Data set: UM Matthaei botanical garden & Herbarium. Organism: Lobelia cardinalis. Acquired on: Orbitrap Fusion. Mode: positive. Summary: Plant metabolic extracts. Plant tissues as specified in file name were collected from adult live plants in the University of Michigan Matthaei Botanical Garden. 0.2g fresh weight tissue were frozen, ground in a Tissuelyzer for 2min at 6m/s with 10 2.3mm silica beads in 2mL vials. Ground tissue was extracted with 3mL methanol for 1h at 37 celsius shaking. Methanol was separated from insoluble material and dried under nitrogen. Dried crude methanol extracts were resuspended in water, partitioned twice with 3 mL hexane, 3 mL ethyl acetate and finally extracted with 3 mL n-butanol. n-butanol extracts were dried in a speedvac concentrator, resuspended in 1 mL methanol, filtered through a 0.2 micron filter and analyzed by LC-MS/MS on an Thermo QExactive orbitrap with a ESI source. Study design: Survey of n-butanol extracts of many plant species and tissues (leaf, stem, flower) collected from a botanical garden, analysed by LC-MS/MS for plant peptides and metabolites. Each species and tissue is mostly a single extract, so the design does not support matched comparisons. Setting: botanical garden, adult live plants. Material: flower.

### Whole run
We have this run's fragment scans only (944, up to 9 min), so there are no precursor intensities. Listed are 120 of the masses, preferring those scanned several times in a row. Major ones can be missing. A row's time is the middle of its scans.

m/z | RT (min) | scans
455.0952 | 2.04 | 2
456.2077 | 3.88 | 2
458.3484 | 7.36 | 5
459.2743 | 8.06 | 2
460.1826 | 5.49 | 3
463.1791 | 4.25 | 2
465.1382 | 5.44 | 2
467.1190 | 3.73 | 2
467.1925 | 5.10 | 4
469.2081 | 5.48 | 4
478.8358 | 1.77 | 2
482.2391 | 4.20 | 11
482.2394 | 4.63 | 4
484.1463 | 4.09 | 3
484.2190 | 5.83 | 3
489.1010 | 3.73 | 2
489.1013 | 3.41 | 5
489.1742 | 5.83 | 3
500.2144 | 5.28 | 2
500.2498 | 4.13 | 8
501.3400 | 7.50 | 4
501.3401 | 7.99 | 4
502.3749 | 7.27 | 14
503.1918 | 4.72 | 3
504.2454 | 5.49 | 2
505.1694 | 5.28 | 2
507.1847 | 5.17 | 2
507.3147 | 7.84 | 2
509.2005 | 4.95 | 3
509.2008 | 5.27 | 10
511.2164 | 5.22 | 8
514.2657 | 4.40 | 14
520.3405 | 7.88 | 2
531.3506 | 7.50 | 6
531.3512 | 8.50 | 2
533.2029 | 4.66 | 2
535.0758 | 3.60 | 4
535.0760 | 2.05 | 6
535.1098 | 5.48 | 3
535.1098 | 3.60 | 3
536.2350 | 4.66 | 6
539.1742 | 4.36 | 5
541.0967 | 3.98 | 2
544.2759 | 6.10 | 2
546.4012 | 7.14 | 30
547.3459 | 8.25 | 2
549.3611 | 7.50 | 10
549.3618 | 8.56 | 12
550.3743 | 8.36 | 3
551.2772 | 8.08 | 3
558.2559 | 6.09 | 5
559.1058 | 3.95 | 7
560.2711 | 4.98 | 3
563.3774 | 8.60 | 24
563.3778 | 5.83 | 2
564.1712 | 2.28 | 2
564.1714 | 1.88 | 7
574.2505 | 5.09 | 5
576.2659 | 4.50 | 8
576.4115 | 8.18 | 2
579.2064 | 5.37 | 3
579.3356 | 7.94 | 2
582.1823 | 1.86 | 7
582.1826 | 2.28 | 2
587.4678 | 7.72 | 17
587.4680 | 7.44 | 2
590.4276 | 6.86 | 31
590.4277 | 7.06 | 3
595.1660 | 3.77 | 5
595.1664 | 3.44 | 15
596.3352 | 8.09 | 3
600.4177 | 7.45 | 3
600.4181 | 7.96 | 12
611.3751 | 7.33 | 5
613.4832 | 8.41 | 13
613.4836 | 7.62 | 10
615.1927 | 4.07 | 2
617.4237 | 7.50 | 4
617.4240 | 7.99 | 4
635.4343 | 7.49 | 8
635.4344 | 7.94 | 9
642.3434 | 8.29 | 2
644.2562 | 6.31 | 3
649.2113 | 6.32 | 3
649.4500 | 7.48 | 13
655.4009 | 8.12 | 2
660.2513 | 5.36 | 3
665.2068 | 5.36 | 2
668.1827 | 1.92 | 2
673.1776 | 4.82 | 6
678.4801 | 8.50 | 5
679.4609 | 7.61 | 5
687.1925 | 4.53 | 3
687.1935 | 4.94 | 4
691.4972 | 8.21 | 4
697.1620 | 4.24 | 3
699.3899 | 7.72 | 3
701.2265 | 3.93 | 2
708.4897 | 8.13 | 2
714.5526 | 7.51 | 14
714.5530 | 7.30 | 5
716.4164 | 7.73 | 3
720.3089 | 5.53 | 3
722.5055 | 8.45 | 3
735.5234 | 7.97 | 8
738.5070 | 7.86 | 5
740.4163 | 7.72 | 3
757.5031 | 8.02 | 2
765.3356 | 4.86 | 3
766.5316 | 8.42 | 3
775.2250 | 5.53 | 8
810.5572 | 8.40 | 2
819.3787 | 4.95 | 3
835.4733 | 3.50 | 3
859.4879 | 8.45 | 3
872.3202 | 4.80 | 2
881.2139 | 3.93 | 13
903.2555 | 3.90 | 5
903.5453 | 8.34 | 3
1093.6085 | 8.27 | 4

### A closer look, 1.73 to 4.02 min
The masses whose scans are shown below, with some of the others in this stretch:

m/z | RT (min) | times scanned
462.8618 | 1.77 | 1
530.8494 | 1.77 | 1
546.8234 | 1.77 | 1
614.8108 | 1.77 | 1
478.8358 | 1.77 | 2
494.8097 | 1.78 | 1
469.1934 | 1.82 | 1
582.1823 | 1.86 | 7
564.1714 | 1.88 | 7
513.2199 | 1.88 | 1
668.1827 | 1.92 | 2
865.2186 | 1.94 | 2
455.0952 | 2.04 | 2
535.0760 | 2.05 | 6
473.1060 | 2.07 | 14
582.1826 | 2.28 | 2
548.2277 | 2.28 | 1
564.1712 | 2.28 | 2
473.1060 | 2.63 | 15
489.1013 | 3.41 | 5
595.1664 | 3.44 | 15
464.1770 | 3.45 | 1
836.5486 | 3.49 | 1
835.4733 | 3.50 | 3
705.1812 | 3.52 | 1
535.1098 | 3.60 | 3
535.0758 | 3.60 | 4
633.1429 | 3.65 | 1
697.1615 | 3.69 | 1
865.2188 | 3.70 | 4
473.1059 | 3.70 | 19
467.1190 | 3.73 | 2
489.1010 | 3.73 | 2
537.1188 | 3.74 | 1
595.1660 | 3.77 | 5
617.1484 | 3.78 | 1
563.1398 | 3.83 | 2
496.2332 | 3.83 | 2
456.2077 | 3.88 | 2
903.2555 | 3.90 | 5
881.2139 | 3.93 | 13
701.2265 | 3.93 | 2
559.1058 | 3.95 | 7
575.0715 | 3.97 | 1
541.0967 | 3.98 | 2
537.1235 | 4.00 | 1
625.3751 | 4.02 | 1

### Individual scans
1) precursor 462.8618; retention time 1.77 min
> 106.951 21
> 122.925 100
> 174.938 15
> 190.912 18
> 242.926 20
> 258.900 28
Reads as inorganic or metal-containing ion. Estimated probability 0.80.

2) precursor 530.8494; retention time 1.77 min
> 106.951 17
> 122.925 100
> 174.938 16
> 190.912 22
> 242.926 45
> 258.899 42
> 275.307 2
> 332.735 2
Reads as inorganic or metal-containing ion. Estimated probability 0.80.

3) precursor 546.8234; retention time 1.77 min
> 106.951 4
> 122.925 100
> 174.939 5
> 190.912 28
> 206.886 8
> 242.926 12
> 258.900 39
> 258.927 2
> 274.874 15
Reads as inorganic or metal-containing ion. Estimated probability 0.80.

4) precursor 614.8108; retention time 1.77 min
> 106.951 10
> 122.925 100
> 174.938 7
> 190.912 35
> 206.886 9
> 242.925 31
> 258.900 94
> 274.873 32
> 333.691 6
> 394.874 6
Reads as inorganic or metal-containing ion. Estimated probability 0.80.

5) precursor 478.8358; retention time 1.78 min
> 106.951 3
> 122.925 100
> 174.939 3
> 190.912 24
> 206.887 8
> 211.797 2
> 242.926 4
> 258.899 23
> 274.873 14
Reads as inorganic or metal-containing ion. Estimated probability 0.80.

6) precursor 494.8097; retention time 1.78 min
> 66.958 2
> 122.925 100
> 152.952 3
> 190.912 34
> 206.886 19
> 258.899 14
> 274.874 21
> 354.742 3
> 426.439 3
Reads as inorganic or metal-containing ion. Estimated probability 0.80.

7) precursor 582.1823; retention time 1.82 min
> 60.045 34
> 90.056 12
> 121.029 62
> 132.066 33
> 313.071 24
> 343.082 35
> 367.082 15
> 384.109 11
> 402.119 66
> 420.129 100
Ion formula C26H32NO14+; adduct and structure open. Estimated probability 0.99.
Peaks:
- m/z 420.129 C20H22NO9+ (C6H10O5 lost)
- m/z 402.119 C20H20NO8+ (C6H12O6 lost)
- m/z 384.109 C20H18NO7+ (C6H14O7 lost)
- m/z 343.082 C18H15O7+
- m/z 313.071 C17H13O6+
- m/z 132.066 C5H10NO3+
- m/z 121.029 C7H5O2+
- m/z 90.056 C3H8NO2+
- m/z 60.045 C2H6NO+

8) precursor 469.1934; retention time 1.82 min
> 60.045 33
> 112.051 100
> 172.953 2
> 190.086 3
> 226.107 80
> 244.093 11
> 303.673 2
By mass alone: 60.045 C2H6NO+. Candidate ion formulas, none certain: C20H29N4O9+ 0.10. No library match.

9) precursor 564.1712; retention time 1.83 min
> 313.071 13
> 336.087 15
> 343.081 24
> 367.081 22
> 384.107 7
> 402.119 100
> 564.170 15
Ion C26H30NO13+, likely [M+H]+ of C26H29NO13; structure open. Estimated probability 0.97.
Peaks:
- m/z 564.170 precursor
- m/z 402.119 C20H20NO8+ (C6H10O5 lost)
- m/z 384.107 C20H18NO7+ (C6H12O6 lost)
- m/z 367.081 C20H15O7+ (C6H15NO6 lost)
- m/z 343.081 C18H15O7+
- m/z 336.087 C19H14NO5+
- m/z 313.071 C17H13O6+

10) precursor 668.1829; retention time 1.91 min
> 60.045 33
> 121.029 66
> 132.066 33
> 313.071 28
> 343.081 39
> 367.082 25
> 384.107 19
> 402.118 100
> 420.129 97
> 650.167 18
Ion formula probably C29H34NO17+. Estimated probability 0.51.
Peaks:
- m/z 420.129 C20H22NO9+
- m/z 402.118 C20H20NO8+
- m/z 384.107 C20H18NO7+
- m/z 367.082 C20H15O7+
- m/z 343.081 C18H15O7+
- m/z 313.071 C17H13O6+
- m/z 121.029 C7H5O2+

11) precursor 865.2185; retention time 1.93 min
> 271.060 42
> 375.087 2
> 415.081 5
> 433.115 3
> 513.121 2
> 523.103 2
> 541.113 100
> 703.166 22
[M+H]+ of C42H40O20; a weak lead is O=C1CC(c2ccc(O)c(-c3c(OC4OC(CO)C(O)C(O)C4O)cc(O)c4c(=O)cc(-c5ccc(O)cc5)oc34)c2)Oc2cc(OC3OC(CO)C(O)C(O)C3O)cc(O)c21 or something close to it. Estimated probability 0.52. Likely class: Flavonoids.
Peaks:
- m/z 703.166 C36H31O15+ (C6H10O5 lost)
- m/z 541.113 C30H21O10+
- m/z 415.081 C24H15O7+
- m/z 271.060 C15H11O5+

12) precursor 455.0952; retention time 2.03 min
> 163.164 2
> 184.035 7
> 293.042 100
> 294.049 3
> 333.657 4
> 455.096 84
Ion formula C21H20NaO10+; adduct and structure open. Estimated probability 1.00.
Peaks:
- m/z 455.096 precursor
- m/z 293.042 C15H10NaO5+ (C6H10O5 lost)

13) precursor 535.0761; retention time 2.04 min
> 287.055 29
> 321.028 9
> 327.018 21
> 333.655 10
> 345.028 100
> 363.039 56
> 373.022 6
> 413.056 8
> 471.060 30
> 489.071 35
Precursor loses CH2O2 to 489.071, CH2O2 + H2O to 471.060. No formula scored well. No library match.

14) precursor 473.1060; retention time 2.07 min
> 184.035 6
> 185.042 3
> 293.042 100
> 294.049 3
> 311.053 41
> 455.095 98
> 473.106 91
Ion C21H22NaO11+, likely [M+Na]+ of C21H22O11; structure open. Estimated probability 0.81.
Peaks:
- m/z 473.106 precursor
- m/z 455.095 C21H20NaO10+ (H2O lost)
- m/z 311.053 C15H12NaO6+ (C6H10O5 lost)
- m/z 293.042 C15H10NaO5+ (C6H12O6 lost)

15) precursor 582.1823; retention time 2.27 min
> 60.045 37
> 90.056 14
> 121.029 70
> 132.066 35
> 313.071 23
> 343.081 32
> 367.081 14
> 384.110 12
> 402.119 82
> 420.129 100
Ion C26H32NO14+, likely [M+H]+ of C26H31NO14; structure open. Estimated probability 0.94.
Peaks:
- m/z 420.129 C20H22NO9+ (C6H10O5 lost)
- m/z 402.119 C20H20NO8+ (C6H12O6 lost)
- m/z 343.081 C18H15O7+
- m/z 313.071 C17H13O6+
- m/z 132.066 C5H10NO3+
- m/z 121.029 C7H5O2+
- m/z 90.056 C3H8NO2+
- m/z 60.045 C2H6NO+

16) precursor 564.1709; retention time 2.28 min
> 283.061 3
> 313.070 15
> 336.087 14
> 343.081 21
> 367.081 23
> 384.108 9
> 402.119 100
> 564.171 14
Elutes with scan 15, and the two masses fit one molecule, C26H31NO14, as [M+H]+ there and [M+H-H2O]+ here. So this ion is probably C26H30NO13+.
Peaks:
- m/z 564.171 precursor
- m/z 402.119 C20H20NO8+ (C6H10O5 lost)
- m/z 384.108 C20H18NO7+ (C6H12O6 lost)
- m/z 367.081 C20H15O7+ (C6H15NO6 lost)
- m/z 343.081 C18H15O7+
- m/z 336.087 C19H14NO5+
- m/z 313.070 C17H13O6+

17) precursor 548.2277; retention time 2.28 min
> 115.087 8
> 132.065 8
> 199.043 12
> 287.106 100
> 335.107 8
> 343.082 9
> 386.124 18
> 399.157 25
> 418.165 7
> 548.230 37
By mass alone: 132.065 C5H10NO3+, 115.087 C5H11N2O+. Candidate ion formulas, none certain: C23H38N3O10S+ 0.11. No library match.

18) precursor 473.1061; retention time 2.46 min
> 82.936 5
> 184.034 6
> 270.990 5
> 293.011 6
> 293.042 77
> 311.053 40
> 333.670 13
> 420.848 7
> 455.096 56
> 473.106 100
Precursor loses H2O to 455.096, C6H10O5 to 311.053, C6H12O6 to 293.042. No formula scored well. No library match.

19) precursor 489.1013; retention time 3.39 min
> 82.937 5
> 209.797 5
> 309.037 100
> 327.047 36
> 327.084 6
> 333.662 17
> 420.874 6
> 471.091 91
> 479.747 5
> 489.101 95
Ion C21H22NaO12+, likely [M+Na]+ of C21H22O12; structure open. Estimated probability 0.96.
Peaks:
- m/z 489.101 precursor
- m/z 471.091 C21H20NaO11+ (H2O lost)
- m/z 327.084 C16H16NaO6+ (C5H6O6 lost)
- m/z 327.047 C15H12NaO7+ (C6H10O5 lost)
- m/z 309.037 C15H10NaO6+ (C6H12O6 lost)

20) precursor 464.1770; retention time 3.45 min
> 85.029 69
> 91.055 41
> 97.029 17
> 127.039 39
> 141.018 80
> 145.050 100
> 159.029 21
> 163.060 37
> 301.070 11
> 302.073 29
Ion formula C19H30NO12+; adduct and structure open. Estimated probability 1.00.
Peaks:
- m/z 302.073 C8H16NO11+ (C11H14O lost)
- m/z 301.070 C16H13O6+
- m/z 163.060 C6H11O5+
- m/z 159.029 C6H7O5+
- m/z 145.050 C6H9O4+
- m/z 141.018 C6H5O4+
- m/z 127.039 C6H7O3+
- m/z 97.029 C5H5O2+
- m/z 91.055 C7H7+
- m/z 85.029 C4H5O2+

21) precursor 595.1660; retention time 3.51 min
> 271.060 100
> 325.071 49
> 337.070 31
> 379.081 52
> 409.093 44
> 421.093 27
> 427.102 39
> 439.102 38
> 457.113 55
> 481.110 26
Ion formula C27H31O15+; adduct and structure open. Estimated probability 1.00.
Peaks:
- m/z 457.113 C23H21O10+ (C4H10O5 lost)
- m/z 427.102 C22H19O9+ (C5H12O6 lost)
- m/z 337.070 C19H13O6+
- m/z 325.071 C18H13O6+
- m/z 271.060 C15H11O5+

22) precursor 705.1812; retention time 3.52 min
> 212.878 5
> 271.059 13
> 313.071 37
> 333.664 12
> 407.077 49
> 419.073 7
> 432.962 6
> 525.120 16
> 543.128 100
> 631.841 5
Ion formula C36H33O15+; adduct and structure open. Estimated probability 0.94.
Peaks:
- m/z 543.128 C30H23O10+ (C6H10O5 lost)
- m/z 525.120 C30H21O9+ (C6H12O6 lost)
- m/z 407.077 C22H15O8+
- m/z 313.071 C17H13O6+
- m/z 271.059 C15H11O5+

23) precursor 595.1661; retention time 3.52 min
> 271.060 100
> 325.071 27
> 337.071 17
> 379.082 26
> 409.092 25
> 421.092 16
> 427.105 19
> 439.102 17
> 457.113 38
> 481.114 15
Ion formula C27H31O15+; adduct and structure open. Estimated probability 1.00.
Peaks:
- m/z 481.114 C25H21O10+
- m/z 457.113 C23H21O10+ (C4H10O5 lost)
- m/z 427.105 C22H19O9+ (C5H12O6 lost)
- m/z 337.071 C19H13O6+
- m/z 325.071 C18H13O6+
- m/z 271.060 C15H11O5+

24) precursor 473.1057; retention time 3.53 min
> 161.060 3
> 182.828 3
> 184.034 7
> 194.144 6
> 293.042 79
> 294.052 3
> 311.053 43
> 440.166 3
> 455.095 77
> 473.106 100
Ion C21H22NaO11+, likely [M+Na]+ of C21H22O11; structure open. Estimated probability 0.80.
Peaks:
- m/z 473.106 precursor
- m/z 455.095 C21H20NaO10+ (H2O lost)
- m/z 311.053 C15H12NaO6+ (C6H10O5 lost)
- m/z 293.042 C15H10NaO5+ (C6H12O6 lost)

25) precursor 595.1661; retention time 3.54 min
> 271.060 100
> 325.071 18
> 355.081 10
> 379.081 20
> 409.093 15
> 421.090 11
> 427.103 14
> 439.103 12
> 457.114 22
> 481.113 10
Ion formula C27H31O15+; adduct and structure open. Estimated probability 1.00.
Peaks:
- m/z 481.113 C25H21O10+
- m/z 457.114 C23H21O10+ (C4H10O5 lost)
- m/z 427.103 C22H19O9+ (C5H12O6 lost)
- m/z 355.081 C19H15O7+
- m/z 325.071 C18H13O6+
- m/z 271.060 C15H11O5+

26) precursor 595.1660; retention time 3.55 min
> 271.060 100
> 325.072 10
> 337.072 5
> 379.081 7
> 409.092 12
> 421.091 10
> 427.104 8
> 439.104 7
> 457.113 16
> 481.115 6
Ion formula C27H31O15+; adduct and structure open. Estimated probability 1.00.
Peaks:
- m/z 481.115 C25H21O10+
- m/z 457.113 C23H21O10+ (C4H10O5 lost)
- m/z 427.104 C22H19O9+ (C5H12O6 lost)
- m/z 337.072 C19H13O6+
- m/z 325.072 C18H13O6+
- m/z 271.060 C15H11O5+

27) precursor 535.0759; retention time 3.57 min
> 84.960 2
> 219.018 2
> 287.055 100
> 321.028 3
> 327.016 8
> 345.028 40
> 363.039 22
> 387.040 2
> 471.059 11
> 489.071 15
Precursor loses CH2O2 to 489.071, CH2O2 + H2O to 471.059. Candidate ion formulas, none certain: C20H23O15S+ 0.14. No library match.

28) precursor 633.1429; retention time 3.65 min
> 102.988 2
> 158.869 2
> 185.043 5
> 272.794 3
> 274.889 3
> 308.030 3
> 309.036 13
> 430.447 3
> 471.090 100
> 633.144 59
Likely kaempferol 3,7-di-O-glucoside, O=c1c(OC2OC(CO)C(O)C(O)C2O)c(-c2ccc(O)cc2)oc2cc(OC3OC(CO)C(O)C(O)C3O)cc(O)c12 or a close isomer (C27H30O16, [M+Na]+). Estimated probability 0.76. Likely class: Flavonoids.
Peaks:
- m/z 633.144 precursor
- m/z 471.090 C21H20NaO11+ (C6H10O5 lost)
- m/z 309.036 C15H10NaO6+
- m/z 185.043 C6H10NaO5+
Ranked candidates for C27H30O16 [M+Na]+:
- kaempferol 3,7-di-O-glucoside, O=c1c(OC2OC(CO)C(O)C(O)C2O)c(-c2ccc(O)cc2)oc2cc(OC3OC(CO)C(O)C(O)C3O)cc(O)c12 0.15
- Cyanidin-3,5-di-O-glucoside, [O-]c1cc(-c2[o+]c3cc(O)cc(OC4OC(CO)C(O)C(O)C4O)c3cc2OC2OC(CO)C(O)C(O)C2O)ccc1O 0.10
- not listed 0.75

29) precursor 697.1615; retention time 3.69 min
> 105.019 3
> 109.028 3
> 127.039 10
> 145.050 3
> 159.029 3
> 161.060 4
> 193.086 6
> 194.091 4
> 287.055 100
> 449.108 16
Ion C30H33O19+, likely [M+H]+ of C30H32O19; structure open. Estimated probability 0.97.
Peaks:
- m/z 449.108 C21H21O11+
- m/z 287.055 C15H11O6+
- m/z 193.086 C11H13O3+
- m/z 127.039 C6H7O3+
Ranked candidates for C30H32O19 [M+H]+:
- O=C(O)CC(=O)OCC1OC(OCC2OC(Oc3c(-c4ccc(O)cc4)oc4cc(O)cc(O)c4c3=O)C(O)C(O)C2O)C(O)C(O)C1O (in silico) 0.09
- O=C(O)CC(=O)OCC1OC(Oc2c(-c3ccc(OC4OC(CO)C(O)C(O)C4O)cc3)oc3cc(O)cc(O)c3c2=O)C(O)C(O)C1O (in silico) 0.04
- Kaempferol 3-(6''-malonylglucoside)-7-glucoside, O=C(O)CC(=O)OCC1OC(Oc2c(-c3ccc(O)cc3)oc3cc(OC4OC(CO)C(O)C(O)C4O)cc(O)c3c2=O)C(O)C(O)C1O 0.04
- not listed 0.83

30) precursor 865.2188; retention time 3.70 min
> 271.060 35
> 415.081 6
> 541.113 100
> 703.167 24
[M+H]+ of C42H40O20; a weak lead is O=C1CC(c2ccc(O)c(-c3c(OC4OC(CO)C(O)C(O)C4O)cc(O)c4c(=O)cc(-c5ccc(O)cc5)oc34)c2)Oc2cc(OC3OC(CO)C(O)C(O)C3O)cc(O)c21 or something close to it. Estimated probability 0.52.
Peaks:
- m/z 703.167 C36H31O15+ (C6H10O5 lost)
- m/z 541.113 C30H21O10+
- m/z 415.081 C24H15O7+
- m/z 271.060 C15H11O5+

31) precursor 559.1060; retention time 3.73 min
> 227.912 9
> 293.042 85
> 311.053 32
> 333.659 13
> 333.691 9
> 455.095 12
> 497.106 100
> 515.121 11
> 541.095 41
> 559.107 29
Ion C24H24NaO14+, likely [M+Na]+ of C24H24O14; structure open. Estimated probability 0.97.
Peaks:
- m/z 559.107 precursor
- m/z 541.095 C24H22NaO13+ (H2O lost)
- m/z 497.106 C23H22NaO11+ (CH2O3 lost)
- m/z 455.095 C21H20NaO10+ (C3H4O4 lost)
- m/z 311.053 C15H12NaO6+
- m/z 293.042 C15H10NaO5+

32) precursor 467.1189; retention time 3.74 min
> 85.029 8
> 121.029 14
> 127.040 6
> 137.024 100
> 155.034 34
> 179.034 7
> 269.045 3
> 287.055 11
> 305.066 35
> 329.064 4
Ion C21H23O12+, likely [M+H]+ of C21H22O12; structure open. Estimated probability 0.93.
Peaks:
- m/z 329.064 C17H13O7+ (C4H10O5 lost)
- m/z 305.066 C15H13O7+ (C6H10O5 lost)
- m/z 287.055 C15H11O6+ (C6H12O6 lost)
- m/z 179.034 C9H7O4+
- m/z 155.034 C7H7O4+
- m/z 137.024 C7H5O3+
- m/z 127.040 C6H7O3+
- m/z 121.029 C7H5O2+
- m/z 85.029 C4H5O2+

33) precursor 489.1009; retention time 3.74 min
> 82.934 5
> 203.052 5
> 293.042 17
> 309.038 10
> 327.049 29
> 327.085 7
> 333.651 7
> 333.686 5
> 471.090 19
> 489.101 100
Comes out with scan 32, and together they fit one molecule, C21H22O12, as [M+H]+ there and [M+Na]+ here. That would make the ion C21H22NaO12+.
Peaks:
- m/z 489.101 precursor
- m/z 471.090 C21H20NaO11+ (H2O lost)
- m/z 327.085 C16H16NaO6+ (C5H6O6 lost)
- m/z 309.038 C15H10NaO6+ (C6H12O6 lost)
- m/z 293.042 C15H10NaO5+ (C6H12O7 lost)
- m/z 203.052 C6H12NaO6+
Ranked candidates for C21H22O12 [M+Na]+:
- Taxifolin-3-glucoside, O=C1c2c(O)cc(O)cc2OC(c2ccc(O)c(O)c2)C1OC1OC(CO)C(O)C(O)C1O 0.12
- not listed 0.88

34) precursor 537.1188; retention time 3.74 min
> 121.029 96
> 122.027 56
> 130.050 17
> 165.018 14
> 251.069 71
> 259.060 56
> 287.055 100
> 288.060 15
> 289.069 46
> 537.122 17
By mass alone: 130.050 C5H8NO3+. No formula scored well. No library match.

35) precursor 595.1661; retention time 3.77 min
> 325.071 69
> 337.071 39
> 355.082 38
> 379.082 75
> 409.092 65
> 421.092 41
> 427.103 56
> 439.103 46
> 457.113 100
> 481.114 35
C27H30O15, seen as [M+H]+. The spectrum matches Vicenin 2, O=c1cc(-c2ccc(O)cc2)oc2c(C3OC(CO)C(O)C(O)C3O)c(O)c(C3OC(CO)C(O)C(O)C3O)c(O)c12 (MSI level 2).
Peaks:
- m/z 481.114 C25H21O10+
- m/z 457.113 C23H21O10+ (C4H10O5 lost)
- m/z 427.103 C22H19O9+ (C5H12O6 lost)
- m/z 355.082 C19H15O7+
- m/z 337.071 C19H13O6+
- m/z 325.071 C18H13O6+

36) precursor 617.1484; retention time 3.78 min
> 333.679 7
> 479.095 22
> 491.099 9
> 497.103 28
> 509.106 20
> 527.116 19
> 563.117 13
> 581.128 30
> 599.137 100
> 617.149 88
Appears at about the same time as scan 35, and the two masses fit one molecule, C27H30O15, as [M+H]+ there and [M+Na]+ here. [M+Na]+ of C27H30O15, probably Vicenin 2, O=c1cc(-c2ccc(O)cc2)oc2c(C3OC(CO)C(O)C(O)C3O)c(O)c(C3OC(CO)C(O)C(O)C3O)c(O)c12. Estimated probability 0.82. Likely class: Flavonoids.
Peaks:
- m/z 617.149 precursor
- m/z 599.137 C27H28NaO14+ (H2O lost)
- m/z 527.116 C24H24NaO12+ (C3H6O3 lost)
- m/z 491.099 C26H19O10+
Ranked candidates for C27H30O15 [M+Na]+:
- Vicenin 2, O=c1cc(-c2ccc(O)cc2)oc2c(C3OC(CO)C(O)C(O)C3O)c(O)c(C3OC(CO)C(O)C(O)C3O)c(O)c12 0.82
- O=c1c(-c2ccc(O)cc2)coc2c(C3OC(CO)C(O)C(O)C3O)c(O)c(C3OC(CO)C(O)C(O)C3O)c(O)c12 0.04
- not listed 0.14

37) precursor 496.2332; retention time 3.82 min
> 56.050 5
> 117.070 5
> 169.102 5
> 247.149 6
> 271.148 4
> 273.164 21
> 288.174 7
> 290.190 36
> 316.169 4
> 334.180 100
Ion formula probably C28H34NO7+. Estimated probability 0.77.
Peaks:
- m/z 334.180 C22H24NO2+ (C6H10O5 lost)
- m/z 316.169 C22H22NO+ (C6H12O6 lost)
- m/z 290.190 C21H24N+
- m/z 288.174 C21H22N+
- m/z 273.164 C21H21+
- m/z 247.149 C19H19+
- m/z 169.102 C13H13+
- m/z 117.070 C9H9+
- m/z 56.050 C3H6N+

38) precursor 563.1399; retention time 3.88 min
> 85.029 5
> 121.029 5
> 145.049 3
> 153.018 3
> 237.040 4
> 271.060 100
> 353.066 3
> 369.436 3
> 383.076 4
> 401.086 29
Ion formula C26H27O14+; adduct and structure open. Estimated probability 0.98.
Peaks:
- m/z 401.086 C20H17O9+ (C6H10O5 lost)
- m/z 271.060 C15H11O5+
- m/z 121.029 C7H5O2+
- m/z 85.029 C4H5O2+

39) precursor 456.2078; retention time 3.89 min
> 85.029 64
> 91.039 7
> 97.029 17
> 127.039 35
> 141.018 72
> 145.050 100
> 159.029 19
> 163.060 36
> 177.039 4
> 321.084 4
Ion C18H34NO12+, likely [M+NH4]+ of C18H30O12; structure open. Estimated probability 0.99. Likely class: Fatty Acyls.
Peaks:
- m/z 177.039 C6H9O6+
- m/z 163.060 C6H11O5+
- m/z 159.029 C6H7O5+
- m/z 145.050 C6H9O4+
- m/z 141.018 C6H5O4+
- m/z 127.039 C6H7O3+
- m/z 97.029 C5H5O2+
- m/z 91.039 C3H7O3+
- m/z 85.029 C4H5O2+

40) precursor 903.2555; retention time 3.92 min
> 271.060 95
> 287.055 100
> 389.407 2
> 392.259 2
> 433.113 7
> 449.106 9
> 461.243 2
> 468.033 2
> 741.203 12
[M+H]+ of C42H46O22; a weak lead is O=C(C=Cc1ccc(O)cc1)OCC1OC(OC2C(c3c(O)cc4oc(-c5ccc(OC6OC(CO)C(O)C(O)C6O)cc5)cc(=O)c4c3O)OC(CO)C(O)C2O)C(O)C(O)C1O or something close to it. A better scan would help confirm this. Estimated probability 0.52.
Peaks:
- m/z 741.203 C36H37O17+ (C6H10O5 lost)
- m/z 449.106 C21H21O11+
- m/z 433.113 C21H21O10+
- m/z 287.055 C15H11O6+
- m/z 271.060 C15H11O5+
Ranked candidates for C42H46O22 [M+H]+:
- O=C(C=Cc1ccc(O)cc1)OCC1OC(OC2C(c3c(O)cc4oc(-c5ccc(OC6OC(CO)C(O)C(O)C6O)cc5)cc(=O)c4c3O)OC(CO)C(O)C2O)C(O)C(O)C1O 0.23
- not listed 0.77

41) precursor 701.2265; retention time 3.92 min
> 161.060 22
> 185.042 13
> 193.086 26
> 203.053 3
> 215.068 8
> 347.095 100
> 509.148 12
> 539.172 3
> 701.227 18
Ion C29H42NaO18+, likely [M+Na]+ of C29H42O18; structure open. Estimated probability 0.99.
Peaks:
- m/z 701.227 precursor
- m/z 347.095 C12H20NaO10+
- m/z 215.068 C11H12NaO3+
- m/z 193.086 C11H13O3+
- m/z 185.042 C6H10NaO5+
- m/z 161.060 C10H9O2+
Ranked candidates for C29H42O18 [M+Na]+:
- Tangshenoside I, COc1cc(C=CCOC(=O)CC(C)(CC(=O)O)OC2OC(CO)C(O)C(O)C2O)cc(OC)c1OC1OC(CO)C(O)C(O)C1O 0.21
- not listed 0.79

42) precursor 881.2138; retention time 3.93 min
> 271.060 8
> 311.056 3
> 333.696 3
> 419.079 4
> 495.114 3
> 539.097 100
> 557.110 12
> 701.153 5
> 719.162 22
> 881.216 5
Ion formula probably C42H41O21+. Estimated probability 0.85. Likely class: Flavonoids.
Peaks:
- m/z 881.216 precursor
- m/z 719.162 C36H31O16+ (C6H10O5 lost)
- m/z 701.153 C36H29O15+ (C6H12O6 lost)
- m/z 557.110 C30H21O11+
- m/z 539.097 C30H19O10+
- m/z 271.060 C15H11O5+

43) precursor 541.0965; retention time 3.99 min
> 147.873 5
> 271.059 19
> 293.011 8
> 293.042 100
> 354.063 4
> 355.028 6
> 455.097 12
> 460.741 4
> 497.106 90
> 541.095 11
Ion C24H22NaO13+, likely [M+Na]+ of C24H22O13; structure open. Estimated probability 0.98.
Peaks:
- m/z 541.095 precursor
- m/z 497.106 C23H22NaO11+ (CO2 lost)
- m/z 355.028 C12H12NaO11+ (C12H10O2 lost)
- m/z 293.042 C15H10NaO5+
- m/z 293.011 C7H10NaO11+
Ranked candidates for C24H22O13 [M+Na]+:
- O=C(O)CC(=O)OCC1OC(Oc2cc(O)c3c(=O)cc(-c4ccc(O)cc4)oc3c2)C(O)C(O)C1O 0.13
- Malonylgenistin, O=C(O)CC(=O)OCC1OC(Oc2cc(O)c3c(=O)c(-c4ccc(O)cc4)coc3c2)C(O)C(O)C1O 0.12
- not listed 0.75

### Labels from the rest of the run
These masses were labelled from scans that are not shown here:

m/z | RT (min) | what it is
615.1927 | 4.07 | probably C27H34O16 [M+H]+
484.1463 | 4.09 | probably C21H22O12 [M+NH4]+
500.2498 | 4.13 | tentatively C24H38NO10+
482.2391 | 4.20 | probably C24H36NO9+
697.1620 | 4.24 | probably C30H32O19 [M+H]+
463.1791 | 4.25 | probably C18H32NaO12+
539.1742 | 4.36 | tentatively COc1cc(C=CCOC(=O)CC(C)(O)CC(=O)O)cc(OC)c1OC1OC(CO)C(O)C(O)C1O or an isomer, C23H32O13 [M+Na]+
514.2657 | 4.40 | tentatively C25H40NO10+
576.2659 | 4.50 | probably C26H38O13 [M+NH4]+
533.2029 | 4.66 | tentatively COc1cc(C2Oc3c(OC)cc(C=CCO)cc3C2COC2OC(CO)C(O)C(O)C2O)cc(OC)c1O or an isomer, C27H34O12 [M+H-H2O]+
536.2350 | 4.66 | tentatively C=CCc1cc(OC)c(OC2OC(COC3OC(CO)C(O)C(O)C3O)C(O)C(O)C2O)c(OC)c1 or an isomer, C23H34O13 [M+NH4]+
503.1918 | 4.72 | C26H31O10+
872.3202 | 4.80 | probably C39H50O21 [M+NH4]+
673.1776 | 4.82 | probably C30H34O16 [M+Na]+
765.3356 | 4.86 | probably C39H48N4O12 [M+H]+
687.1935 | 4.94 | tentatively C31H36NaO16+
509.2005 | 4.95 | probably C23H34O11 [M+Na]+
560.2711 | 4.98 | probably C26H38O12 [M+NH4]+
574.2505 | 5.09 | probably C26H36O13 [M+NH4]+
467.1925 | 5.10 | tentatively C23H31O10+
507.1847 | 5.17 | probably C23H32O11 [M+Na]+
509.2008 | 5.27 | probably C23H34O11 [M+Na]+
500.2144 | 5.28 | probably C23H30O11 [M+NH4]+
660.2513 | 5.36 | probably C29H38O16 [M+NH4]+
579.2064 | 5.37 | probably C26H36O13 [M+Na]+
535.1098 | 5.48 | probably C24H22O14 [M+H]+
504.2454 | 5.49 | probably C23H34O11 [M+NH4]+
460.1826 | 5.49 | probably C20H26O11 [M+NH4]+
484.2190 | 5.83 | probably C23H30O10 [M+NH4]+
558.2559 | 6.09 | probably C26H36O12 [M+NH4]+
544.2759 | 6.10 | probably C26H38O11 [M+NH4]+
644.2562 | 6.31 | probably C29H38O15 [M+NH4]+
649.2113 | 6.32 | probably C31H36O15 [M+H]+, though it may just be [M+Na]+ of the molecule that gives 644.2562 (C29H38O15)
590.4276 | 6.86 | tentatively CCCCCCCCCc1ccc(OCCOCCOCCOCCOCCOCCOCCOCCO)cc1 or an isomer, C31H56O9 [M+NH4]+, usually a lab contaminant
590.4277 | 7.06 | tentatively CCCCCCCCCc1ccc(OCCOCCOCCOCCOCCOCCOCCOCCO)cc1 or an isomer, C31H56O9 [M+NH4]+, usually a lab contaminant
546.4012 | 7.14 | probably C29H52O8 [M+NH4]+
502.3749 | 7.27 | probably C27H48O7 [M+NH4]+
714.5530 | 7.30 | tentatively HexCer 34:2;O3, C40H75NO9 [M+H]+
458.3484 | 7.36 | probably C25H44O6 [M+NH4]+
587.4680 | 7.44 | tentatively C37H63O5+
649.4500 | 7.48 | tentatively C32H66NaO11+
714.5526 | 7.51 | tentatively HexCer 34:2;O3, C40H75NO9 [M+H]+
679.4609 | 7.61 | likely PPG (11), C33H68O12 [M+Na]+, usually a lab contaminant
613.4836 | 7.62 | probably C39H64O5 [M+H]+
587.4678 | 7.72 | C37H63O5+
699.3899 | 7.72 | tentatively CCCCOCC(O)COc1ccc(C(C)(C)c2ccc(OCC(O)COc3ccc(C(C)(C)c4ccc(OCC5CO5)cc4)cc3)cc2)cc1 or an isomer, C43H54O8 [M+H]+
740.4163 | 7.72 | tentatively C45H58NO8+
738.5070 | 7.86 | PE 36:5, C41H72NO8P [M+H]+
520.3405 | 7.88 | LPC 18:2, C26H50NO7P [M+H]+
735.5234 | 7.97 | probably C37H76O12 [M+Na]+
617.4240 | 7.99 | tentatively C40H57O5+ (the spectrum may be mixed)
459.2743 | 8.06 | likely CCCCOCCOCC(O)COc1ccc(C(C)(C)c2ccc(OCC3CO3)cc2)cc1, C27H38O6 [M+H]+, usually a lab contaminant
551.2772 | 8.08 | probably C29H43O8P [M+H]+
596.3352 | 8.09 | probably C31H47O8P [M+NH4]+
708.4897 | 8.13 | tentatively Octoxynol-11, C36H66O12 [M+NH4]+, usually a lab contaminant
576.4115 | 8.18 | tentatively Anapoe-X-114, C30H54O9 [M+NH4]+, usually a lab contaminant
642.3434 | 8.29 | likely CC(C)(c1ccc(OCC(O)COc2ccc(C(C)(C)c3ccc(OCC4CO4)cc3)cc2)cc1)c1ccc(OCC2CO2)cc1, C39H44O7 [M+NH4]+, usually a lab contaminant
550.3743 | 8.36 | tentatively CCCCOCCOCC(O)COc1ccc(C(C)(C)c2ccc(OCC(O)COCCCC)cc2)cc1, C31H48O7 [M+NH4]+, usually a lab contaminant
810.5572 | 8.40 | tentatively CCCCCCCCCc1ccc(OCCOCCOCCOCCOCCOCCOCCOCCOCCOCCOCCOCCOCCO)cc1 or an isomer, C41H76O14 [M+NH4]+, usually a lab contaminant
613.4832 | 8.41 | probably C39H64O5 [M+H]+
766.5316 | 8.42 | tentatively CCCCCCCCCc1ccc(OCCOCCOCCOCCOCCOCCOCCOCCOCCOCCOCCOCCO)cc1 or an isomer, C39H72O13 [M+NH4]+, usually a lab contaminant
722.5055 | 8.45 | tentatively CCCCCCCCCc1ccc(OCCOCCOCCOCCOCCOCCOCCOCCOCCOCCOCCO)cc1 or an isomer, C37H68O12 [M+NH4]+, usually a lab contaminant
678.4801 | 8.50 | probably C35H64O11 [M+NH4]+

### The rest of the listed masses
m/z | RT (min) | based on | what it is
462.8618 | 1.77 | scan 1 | probably an inorganic or metal-containing ion
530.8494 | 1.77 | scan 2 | probably an inorganic or metal-containing ion
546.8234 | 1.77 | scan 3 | probably an inorganic or metal-containing ion
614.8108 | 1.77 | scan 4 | probably an inorganic or metal-containing ion
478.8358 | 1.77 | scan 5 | probably an inorganic or metal-containing ion
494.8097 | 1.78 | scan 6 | probably an inorganic or metal-containing ion
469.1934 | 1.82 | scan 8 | unassigned
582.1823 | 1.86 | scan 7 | C26H32NO14+
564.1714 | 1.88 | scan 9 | probably C26H29NO13 [M+H]+
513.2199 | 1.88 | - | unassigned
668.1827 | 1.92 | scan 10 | tentatively C29H34NO17+
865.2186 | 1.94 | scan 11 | tentatively O=C1CC(c2ccc(O)c(-c3c(OC4OC(CO)C(O)C(O)C4O)cc(O)c4c(=O)cc(-c5ccc(O)cc5)oc34)c2)Oc2cc(OC3OC(CO)C(O)C(O)C3O)cc(O)c21 or an isomer, C42H40O20 [M+H]+
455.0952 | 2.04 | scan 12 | C21H20NaO10+
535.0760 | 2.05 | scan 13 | unassigned
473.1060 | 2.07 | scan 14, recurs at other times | probably C21H22O11 [M+Na]+ (perhaps background, or a peak's tail)
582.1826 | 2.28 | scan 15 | probably C26H31NO14 [M+H]+
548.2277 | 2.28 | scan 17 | unassigned
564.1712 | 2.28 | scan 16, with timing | probably [M+H-H2O]+ of the molecule that gives 582.1826 (C26H31NO14)
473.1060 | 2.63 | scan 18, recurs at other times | unassigned (perhaps background, or a peak's tail)
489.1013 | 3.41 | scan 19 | probably C21H22O12 [M+Na]+
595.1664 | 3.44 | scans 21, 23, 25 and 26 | C27H31O15+
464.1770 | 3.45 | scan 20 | C19H30NO12+
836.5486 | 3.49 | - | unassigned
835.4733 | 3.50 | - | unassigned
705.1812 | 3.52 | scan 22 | C36H33O15+
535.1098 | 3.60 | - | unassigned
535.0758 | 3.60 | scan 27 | unassigned
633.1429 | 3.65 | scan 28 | likely kaempferol 3,7-di-O-glucoside or an isomer, C27H30O16 [M+Na]+
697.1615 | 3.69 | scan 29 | probably C30H32O19 [M+H]+
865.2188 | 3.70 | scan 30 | tentatively O=C1CC(c2ccc(O)c(-c3c(OC4OC(CO)C(O)C(O)C4O)cc(O)c4c(=O)cc(-c5ccc(O)cc5)oc34)c2)Oc2cc(OC3OC(CO)C(O)C(O)C3O)cc(O)c21 or an isomer, C42H40O20 [M+H]+
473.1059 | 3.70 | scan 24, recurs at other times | probably C21H22O11 [M+Na]+ (perhaps background, or a peak's tail)
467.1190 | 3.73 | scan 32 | probably C21H22O12 [M+H]+
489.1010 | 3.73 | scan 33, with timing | probably [M+Na]+ of the molecule that gives 467.1190 (C21H22O12)
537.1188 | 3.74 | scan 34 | unassigned
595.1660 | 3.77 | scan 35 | putatively Vicenin 2, C27H30O15 [M+H]+
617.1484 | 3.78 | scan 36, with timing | probably [M+Na]+ of the molecule that gives 595.1660 (putatively Vicenin 2)
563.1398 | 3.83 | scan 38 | C26H27O14+
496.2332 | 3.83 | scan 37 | tentatively C28H34NO7+
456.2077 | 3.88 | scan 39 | probably C18H30O12 [M+NH4]+
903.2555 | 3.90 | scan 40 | tentatively O=C(C=Cc1ccc(O)cc1)OCC1OC(OC2C(c3c(O)cc4oc(-c5ccc(OC6OC(CO)C(O)C(O)C6O)cc5)cc(=O)c4c3O)OC(CO)C(O)C2O)C(O)C(O)C1O or an isomer, C42H46O22 [M+H]+
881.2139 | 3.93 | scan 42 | tentatively C42H41O21+
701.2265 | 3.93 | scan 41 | probably C29H42O18 [M+Na]+
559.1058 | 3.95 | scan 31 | probably C24H24O14 [M+Na]+
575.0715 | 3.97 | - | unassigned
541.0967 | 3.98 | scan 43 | probably C24H22O13 [M+Na]+
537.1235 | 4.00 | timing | probably [M+H]+ of the molecule that gives 559.1058 (C24H24O14)
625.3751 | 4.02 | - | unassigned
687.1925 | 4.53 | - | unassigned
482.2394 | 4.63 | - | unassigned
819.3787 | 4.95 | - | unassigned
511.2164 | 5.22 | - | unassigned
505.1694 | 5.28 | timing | probably [M+Na]+ of the molecule that gives 500.2144 (C23H30O11)
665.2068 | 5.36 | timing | probably [M+Na]+ of the molecule that gives 660.2513 (C29H38O16)
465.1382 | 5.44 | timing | probably [M+Na]+ of the molecule that gives 460.1826 (C20H26O11)
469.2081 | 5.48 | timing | probably [M+H-H2O]+ of the molecule that gives 504.2454 (C23H34O11)
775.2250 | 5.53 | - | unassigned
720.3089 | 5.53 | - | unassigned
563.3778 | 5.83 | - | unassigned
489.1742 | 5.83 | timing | probably [M+Na]+ of the molecule that gives 484.2190 (C23H30O10)
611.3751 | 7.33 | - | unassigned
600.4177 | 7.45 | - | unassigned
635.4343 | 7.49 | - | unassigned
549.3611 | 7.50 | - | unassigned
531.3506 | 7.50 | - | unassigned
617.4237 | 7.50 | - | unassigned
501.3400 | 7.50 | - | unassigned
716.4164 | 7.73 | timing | probably [M+NH4]+ of the molecule that gives 699.3899 (C43H54O8)
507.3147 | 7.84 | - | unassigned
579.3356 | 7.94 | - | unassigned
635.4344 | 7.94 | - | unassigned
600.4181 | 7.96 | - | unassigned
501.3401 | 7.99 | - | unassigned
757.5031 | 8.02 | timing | probably [M+2Na-H]+ of the molecule that gives 735.5234 (C37H76O12)
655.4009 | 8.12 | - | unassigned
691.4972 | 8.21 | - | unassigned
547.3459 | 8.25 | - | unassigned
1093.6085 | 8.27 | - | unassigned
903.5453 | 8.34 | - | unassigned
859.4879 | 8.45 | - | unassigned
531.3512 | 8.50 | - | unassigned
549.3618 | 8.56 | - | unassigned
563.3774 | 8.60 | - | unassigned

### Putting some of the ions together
- At 2.28 min, 2 masses probably come from one molecule, C26H31NO14: 582.1826 [M+H]+ and 564.1712 [M+H-H2O]+.
- At 3.73 min, 2 masses probably come from one molecule, C21H22O12: 467.1190 [M+H]+ and 489.1010 [M+Na]+.
- At 3.77 min, 2 masses probably come from one molecule, putatively Vicenin 2 (C27H30O15): 595.1660 [M+H]+ and 617.1484 [M+Na]+.
- At 3.95 min, 2 masses probably come from one molecule, C24H24O14: 559.1058 [M+Na]+ and 537.1235 [M+H]+.
- At 5.28 min, 2 masses probably come from one molecule, C23H30O11: 500.2144 [M+NH4]+ and 505.1694 [M+Na]+.
- At 5.36 min, 2 masses probably come from one molecule, C29H38O16: 660.2513 [M+NH4]+ and 665.2068 [M+Na]+.
- At 5.49 min, 2 masses probably come from one molecule, C23H34O11: 504.2454 [M+NH4]+ and 469.2081 [M+H-H2O]+.
- At 5.49 min, 2 masses probably come from one molecule, C20H26O11: 460.1826 [M+NH4]+ and 465.1382 [M+Na]+.
- At 5.83 min, 2 masses probably come from one molecule, C23H30O10: 484.2190 [M+NH4]+ and 489.1742 [M+Na]+.
- At 7.72 min, 2 masses probably come from one molecule, tentatively CCCCOCC(O)COc1ccc(C(C)(C)c2ccc(OCC(O)COc3ccc(C(C)(C)c4ccc(OCC5CO5)cc4)cc3)cc2)cc1 or an isomer (C43H54O8): 699.3899 [M+H]+ and 716.4164 [M+NH4]+.
- At 7.97 min, 2 masses probably come from one molecule, C37H76O12: 735.5234 [M+Na]+ and 757.5031 [M+2Na-H]+.